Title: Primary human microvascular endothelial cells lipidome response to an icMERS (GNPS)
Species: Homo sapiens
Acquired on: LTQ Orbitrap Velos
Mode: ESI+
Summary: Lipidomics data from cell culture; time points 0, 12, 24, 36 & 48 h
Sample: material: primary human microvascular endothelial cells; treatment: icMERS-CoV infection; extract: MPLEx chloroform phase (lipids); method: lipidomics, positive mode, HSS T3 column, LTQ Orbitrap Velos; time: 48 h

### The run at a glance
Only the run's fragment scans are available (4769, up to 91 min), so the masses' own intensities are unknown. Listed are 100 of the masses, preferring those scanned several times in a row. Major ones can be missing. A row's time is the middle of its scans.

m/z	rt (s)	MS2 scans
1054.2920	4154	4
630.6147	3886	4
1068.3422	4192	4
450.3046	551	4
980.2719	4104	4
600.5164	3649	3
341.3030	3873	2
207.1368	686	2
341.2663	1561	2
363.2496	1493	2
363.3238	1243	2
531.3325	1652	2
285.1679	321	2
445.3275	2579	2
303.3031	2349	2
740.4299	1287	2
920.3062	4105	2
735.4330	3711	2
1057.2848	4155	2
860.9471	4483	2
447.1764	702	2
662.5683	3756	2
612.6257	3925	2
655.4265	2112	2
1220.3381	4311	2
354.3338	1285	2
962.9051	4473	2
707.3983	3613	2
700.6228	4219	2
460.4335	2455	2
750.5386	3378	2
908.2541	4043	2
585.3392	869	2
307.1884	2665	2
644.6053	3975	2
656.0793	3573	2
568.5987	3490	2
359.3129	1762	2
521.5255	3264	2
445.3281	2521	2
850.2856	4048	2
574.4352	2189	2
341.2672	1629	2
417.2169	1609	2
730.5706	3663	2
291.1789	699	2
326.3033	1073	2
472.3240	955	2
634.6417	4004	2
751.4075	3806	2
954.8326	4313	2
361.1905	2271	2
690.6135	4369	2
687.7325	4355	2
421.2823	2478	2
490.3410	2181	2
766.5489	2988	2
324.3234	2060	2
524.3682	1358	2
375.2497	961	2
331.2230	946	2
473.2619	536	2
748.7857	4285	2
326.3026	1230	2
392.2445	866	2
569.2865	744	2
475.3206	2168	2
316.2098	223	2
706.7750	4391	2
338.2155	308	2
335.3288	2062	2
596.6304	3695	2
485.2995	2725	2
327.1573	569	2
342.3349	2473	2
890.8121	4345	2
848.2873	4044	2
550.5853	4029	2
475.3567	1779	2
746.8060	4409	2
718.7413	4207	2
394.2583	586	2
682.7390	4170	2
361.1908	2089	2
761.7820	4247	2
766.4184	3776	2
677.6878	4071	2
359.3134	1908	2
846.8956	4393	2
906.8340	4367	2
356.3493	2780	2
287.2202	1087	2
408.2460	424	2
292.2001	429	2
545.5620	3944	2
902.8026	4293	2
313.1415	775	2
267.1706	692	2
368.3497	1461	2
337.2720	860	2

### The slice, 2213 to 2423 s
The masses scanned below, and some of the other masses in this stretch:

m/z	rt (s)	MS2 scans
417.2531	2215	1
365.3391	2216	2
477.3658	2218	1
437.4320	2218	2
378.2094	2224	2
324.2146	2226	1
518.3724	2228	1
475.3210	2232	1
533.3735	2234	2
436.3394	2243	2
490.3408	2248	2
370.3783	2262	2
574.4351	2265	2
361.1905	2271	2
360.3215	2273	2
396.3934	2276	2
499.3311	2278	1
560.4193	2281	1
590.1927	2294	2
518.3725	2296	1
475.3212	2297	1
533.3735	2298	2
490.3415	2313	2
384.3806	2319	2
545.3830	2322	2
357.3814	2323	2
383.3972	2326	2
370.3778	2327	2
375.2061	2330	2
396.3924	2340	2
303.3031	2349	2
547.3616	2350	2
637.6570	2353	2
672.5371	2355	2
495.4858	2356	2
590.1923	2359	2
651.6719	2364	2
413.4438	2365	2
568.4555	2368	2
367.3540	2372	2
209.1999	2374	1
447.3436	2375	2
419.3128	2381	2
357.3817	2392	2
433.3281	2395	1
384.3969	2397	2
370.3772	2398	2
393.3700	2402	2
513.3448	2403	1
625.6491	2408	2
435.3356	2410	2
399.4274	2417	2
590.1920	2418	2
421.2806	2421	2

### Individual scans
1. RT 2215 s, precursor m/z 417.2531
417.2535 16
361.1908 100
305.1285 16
Ion C25H38O3P+, likely [M+H]+ of C25H37O3P; structure open. (p = 0.84). Class: Benzene and substituted derivatives. A better scan would help confirm this.
Ranked candidates for C25H37O3P [M+H]+:
  CC(C)(C)c1ccc(OP(C)(=O)Oc2ccc(C(C)(C)C)cc2C(C)(C)C)cc1 (in silico): 0.06
  Cc1ccc(OP(O)Oc2ccc(C(C)(C)C)cc2C(C)(C)C)c(C(C)(C)C)c1: 0.04
  Cc1cc(C(C)(C)C)ccc1OP(O)Oc1ccc(C(C)(C)C)cc1C(C)(C)C: 0.03
  other: 0.87
Assigned peaks:
  417.2535 C25H38O3P+ (precursor)
  361.1908 C21H30O3P+ (C4H8 lost)
  305.1285 C17H22O3P+

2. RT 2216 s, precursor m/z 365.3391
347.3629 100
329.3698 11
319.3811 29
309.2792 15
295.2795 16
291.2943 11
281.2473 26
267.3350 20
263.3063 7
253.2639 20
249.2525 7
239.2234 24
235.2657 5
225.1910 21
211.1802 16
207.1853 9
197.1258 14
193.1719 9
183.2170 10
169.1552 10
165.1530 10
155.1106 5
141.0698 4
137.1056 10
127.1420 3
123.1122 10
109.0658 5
Composition C24H45O2+; not identified further. A better scan would help confirm this. Much of the strong signal is not assigned to this ion.

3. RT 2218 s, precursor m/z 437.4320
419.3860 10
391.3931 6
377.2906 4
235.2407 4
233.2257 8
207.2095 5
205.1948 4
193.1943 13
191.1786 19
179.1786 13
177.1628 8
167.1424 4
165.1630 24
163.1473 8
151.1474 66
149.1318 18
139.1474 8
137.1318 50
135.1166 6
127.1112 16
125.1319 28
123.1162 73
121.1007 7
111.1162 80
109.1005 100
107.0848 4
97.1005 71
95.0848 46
Ion C29H57O2+, likely [M+H]+ of C29H56O2; structure open. (p = 0.86).
Assigned peaks:
  391.3931 C27H51O+ (C2H6O lost)
  235.2407 C17H31+
  233.2257 C17H29+
  207.2095 C15H27+
  205.1948 C15H25+
  193.1943 C14H25+
  191.1786 C14H23+
  179.1786 C13H23+
  177.1628 C13H21+
  167.1424 C11H19O+
  165.1630 C12H21+
  163.1473 C12H19+
  151.1474 C11H19+
  149.1318 C11H17+
  139.1474 C10H19+
  137.1318 C10H17+
  135.1166 C10H15+
  127.1112 C8H15O+
  125.1319 C9H17+
  123.1162 C9H15+
  121.1007 C9H13+
  111.1162 C8H15+
  109.1005 C8H13+
  107.0848 C8H11+
  97.1005 C7H13+
  95.0848 C7H11+

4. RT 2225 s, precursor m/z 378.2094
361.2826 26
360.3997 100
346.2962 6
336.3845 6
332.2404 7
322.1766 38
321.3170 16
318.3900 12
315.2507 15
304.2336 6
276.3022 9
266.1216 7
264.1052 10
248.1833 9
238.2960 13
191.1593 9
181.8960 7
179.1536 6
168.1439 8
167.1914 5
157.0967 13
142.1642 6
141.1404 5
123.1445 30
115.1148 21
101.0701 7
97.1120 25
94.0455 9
By mass alone: 157.0967 C7H13N2O2+, 101.0701 C4H9N2O+.

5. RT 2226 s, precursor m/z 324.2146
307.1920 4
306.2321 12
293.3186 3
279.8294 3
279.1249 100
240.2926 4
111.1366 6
Ion formula probably C18H30NO4+.

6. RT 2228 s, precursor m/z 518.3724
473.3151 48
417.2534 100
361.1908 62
Formula candidates: C31H53NO3P+ 0.31. Mass differences fit C2H7N to 473.3151.

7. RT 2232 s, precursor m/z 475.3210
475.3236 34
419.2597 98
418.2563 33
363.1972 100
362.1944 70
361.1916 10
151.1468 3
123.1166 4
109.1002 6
Mass differences fit C4H8 to 419.2597. By mass alone: 109.1002 C8H13+.

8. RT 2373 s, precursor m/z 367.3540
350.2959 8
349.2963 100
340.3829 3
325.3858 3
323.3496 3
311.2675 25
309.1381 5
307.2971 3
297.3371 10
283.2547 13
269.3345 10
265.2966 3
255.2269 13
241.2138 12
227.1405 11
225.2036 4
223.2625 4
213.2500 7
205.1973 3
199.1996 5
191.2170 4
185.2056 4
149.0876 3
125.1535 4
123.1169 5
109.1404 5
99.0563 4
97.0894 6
Composition C24H47O2+; not identified further. A better scan would help confirm this. Much of the strong signal is not assigned to this ion.

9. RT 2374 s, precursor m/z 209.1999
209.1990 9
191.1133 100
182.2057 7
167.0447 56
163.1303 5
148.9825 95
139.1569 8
Composition C13H25N2+; not identified further. A better scan would help confirm this. Much of the strong signal is not assigned to this ion.

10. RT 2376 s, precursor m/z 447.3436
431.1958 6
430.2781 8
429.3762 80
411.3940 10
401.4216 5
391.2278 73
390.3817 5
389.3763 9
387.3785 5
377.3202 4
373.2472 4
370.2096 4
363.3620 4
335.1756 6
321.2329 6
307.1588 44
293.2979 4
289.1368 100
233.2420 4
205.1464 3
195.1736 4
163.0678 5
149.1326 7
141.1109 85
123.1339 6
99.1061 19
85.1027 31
Ion formula probably C28H47O4+. Much of the strong signal is not assigned to this ion.

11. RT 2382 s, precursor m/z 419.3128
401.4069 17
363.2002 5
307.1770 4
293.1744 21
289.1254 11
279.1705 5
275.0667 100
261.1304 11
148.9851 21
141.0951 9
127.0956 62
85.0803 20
Composition C26H43O4+; not identified further. A better scan would help confirm this. Much of the strong signal is not assigned to this ion.

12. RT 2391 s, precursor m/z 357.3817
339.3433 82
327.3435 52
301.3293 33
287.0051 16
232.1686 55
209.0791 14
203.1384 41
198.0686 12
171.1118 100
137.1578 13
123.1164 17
By mass alone: 123.1164 C9H15+.

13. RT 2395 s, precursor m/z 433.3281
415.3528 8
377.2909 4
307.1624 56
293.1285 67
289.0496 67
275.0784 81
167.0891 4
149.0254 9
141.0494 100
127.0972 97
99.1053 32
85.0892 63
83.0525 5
Ion formula probably C27H45O4+. A better scan would help confirm this. Much of the strong signal is not assigned to this ion.

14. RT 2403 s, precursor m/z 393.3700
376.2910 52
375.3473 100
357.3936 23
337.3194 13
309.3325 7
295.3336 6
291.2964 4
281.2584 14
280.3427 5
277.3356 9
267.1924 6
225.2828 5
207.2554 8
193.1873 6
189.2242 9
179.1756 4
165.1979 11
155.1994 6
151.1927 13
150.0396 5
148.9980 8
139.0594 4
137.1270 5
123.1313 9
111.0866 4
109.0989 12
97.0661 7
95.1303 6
Ion formula probably C26H49O2+. This spectrum alone may not be enough to confirm it. Much of the strong signal is not assigned to this ion.

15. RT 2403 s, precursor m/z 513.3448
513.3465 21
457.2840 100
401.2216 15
Ion formula probably C32H50O3P+. (p = 0.72).
Ranked candidates for C32H49O3P [M+H]+:
  CC(C)COp1oc2c(C(C)(C)C)cc(C(C)(C)C)cc2c2cc(C(C)(C)C)cc(C(C)(C)C)c2o1: 0.12
  CCCCOp1oc2c(C(C)(C)C)cc(C(C)(C)C)cc2c2cc(C(C)(C)C)cc(C(C)(C)C)c2o1 (in silico): 0.08
  CC(C)COp1oc2c(CC(C)C)cc(CC(C)C)cc2c2cc(CC(C)C)cc(CC(C)C)c2o1: 0.04
  other: 0.76
Assigned peaks:
  513.3465 C32H50O3P+ (precursor)
  457.2840 C28H42O3P+ (C4H8 lost)
  401.2216 C24H34O3P+

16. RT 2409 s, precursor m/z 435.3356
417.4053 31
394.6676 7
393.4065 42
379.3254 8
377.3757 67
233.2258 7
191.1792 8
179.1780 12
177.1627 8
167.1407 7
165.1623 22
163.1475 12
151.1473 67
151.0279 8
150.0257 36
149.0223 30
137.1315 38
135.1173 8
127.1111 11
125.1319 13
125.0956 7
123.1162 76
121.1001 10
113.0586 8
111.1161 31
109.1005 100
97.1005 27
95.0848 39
By mass alone: 165.1623 C12H21+, 163.1475 C12H19+, 151.1473 C11H19+, 137.1315 C10H17+, 127.1111 C8H15O+, 125.1319 C9H17+, 125.0956 C8H13O+, 123.1162 C9H15+, 121.1001 C9H13+, 111.1161 C8H15+, 109.1005 C8H13+, 97.1005 C7H13+, 95.0848 C7H11+.

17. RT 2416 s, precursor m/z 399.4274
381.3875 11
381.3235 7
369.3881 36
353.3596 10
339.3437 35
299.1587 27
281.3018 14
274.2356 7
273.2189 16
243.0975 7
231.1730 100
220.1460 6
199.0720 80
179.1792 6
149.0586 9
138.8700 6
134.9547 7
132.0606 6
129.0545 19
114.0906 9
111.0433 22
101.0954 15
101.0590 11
By mass alone: 129.0545 C6H9O3+, 114.0906 C6H12NO+, 111.0433 C6H7O2+, 101.0954 C6H13O+, 101.0590 C5H9O2+.

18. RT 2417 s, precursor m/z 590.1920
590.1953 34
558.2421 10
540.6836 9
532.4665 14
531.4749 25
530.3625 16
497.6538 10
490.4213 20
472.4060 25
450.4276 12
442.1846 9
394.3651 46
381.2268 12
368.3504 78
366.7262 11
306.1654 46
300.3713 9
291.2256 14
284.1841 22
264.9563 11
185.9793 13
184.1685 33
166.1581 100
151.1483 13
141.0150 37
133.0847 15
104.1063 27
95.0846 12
By mass alone: 166.1581 C11H20N+, 104.1063 C5H14NO+, 95.0846 C7H11+. Often a marker: 104.1063 (choline); isomers are possible.

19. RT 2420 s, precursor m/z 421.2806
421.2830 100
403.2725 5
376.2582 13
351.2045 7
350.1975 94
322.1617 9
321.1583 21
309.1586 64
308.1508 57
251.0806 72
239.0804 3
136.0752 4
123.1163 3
Ion C27H37N2O2+, likely [M+H]+ of C27H36N2O2; structure open. (p = 0.81). Class: Anthracenes.
Ranked candidates for C27H36N2O2 [M+H]+:
  CCCCCCCCNc1ccc(NCCCCC)c2c1C(=O)c1ccccc1C2=O (in silico): 0.16
  CCCCC(CC)CNc1ccc(NCCC(C)C)c2c1C(=O)c1ccccc1C2=O: 0.12
  other: 0.72
Assigned peaks:
  421.2830 C27H37N2O2+ (precursor)
  403.2725 C27H35N2O+ (H2O lost)
  351.2045 C22H27N2O2+ (C5H10 lost)
  350.1975 C22H26N2O2+•
  321.1583 C20H21N2O2+
  309.1586 C19H21N2O2+
  308.1508 C19H20N2O2+•
  251.0806 C15H11N2O2+
  136.0752 C8H10NO+

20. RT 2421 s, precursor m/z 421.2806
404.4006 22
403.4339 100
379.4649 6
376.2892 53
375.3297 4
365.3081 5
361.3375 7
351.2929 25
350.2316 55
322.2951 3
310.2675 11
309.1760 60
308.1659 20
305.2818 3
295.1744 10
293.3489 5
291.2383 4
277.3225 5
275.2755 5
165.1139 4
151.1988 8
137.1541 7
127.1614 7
Ion formula probably C27H37N2O2+. A better scan would help confirm this.

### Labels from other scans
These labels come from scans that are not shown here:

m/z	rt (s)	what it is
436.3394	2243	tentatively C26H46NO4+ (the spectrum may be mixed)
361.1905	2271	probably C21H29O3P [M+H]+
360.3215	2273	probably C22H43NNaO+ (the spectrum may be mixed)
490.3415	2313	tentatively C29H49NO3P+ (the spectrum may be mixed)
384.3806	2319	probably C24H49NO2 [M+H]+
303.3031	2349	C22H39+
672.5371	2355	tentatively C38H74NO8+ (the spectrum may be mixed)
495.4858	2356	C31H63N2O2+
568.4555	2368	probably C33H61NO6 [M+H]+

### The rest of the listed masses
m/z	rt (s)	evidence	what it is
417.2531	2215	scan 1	probably C25H37O3P [M+H]+
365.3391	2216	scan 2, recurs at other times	probably C24H45O2+ (the spectrum may be mixed) (perhaps background, or a peak's tail)
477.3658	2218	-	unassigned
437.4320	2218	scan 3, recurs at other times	probably C29H56O2 [M+H]+ (perhaps background, or a peak's tail)
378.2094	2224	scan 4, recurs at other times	unassigned (perhaps background, or a peak's tail)
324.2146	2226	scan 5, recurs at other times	tentatively C18H30NO4+ (perhaps background, or a peak's tail)
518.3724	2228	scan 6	unassigned
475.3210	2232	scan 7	unassigned
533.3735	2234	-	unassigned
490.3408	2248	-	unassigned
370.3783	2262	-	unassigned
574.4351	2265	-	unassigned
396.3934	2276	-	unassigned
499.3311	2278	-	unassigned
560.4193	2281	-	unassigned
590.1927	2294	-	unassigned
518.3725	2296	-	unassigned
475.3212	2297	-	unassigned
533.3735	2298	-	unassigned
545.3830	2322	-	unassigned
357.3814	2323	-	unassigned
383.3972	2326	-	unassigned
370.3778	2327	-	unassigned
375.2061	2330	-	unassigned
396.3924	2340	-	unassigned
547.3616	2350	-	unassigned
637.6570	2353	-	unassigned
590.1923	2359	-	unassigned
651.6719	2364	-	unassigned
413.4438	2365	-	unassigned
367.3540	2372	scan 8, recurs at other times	probably C24H47O2+ (the spectrum may be mixed) (perhaps background, or a peak's tail)
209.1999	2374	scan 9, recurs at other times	probably C13H25N2+ (the spectrum may be mixed) (perhaps background, or a peak's tail)
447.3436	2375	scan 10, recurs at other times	tentatively C28H47O4+ (the spectrum may be mixed) (perhaps background, or a peak's tail)
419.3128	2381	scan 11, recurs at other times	probably C26H43O4+ (the spectrum may be mixed) (perhaps background, or a peak's tail)
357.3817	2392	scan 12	unassigned
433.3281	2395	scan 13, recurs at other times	tentatively C27H45O4+ (the spectrum may be mixed) (perhaps background, or a peak's tail)
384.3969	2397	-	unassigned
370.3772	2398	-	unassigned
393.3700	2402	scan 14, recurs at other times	tentatively C26H49O2+ (the spectrum may be mixed) (perhaps background, or a peak's tail)
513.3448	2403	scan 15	tentatively C32H50O3P+
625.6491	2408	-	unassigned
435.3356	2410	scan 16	unassigned
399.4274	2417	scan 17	unassigned
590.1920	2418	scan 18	unassigned
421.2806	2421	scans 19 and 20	probably C27H36N2O2 [M+H]+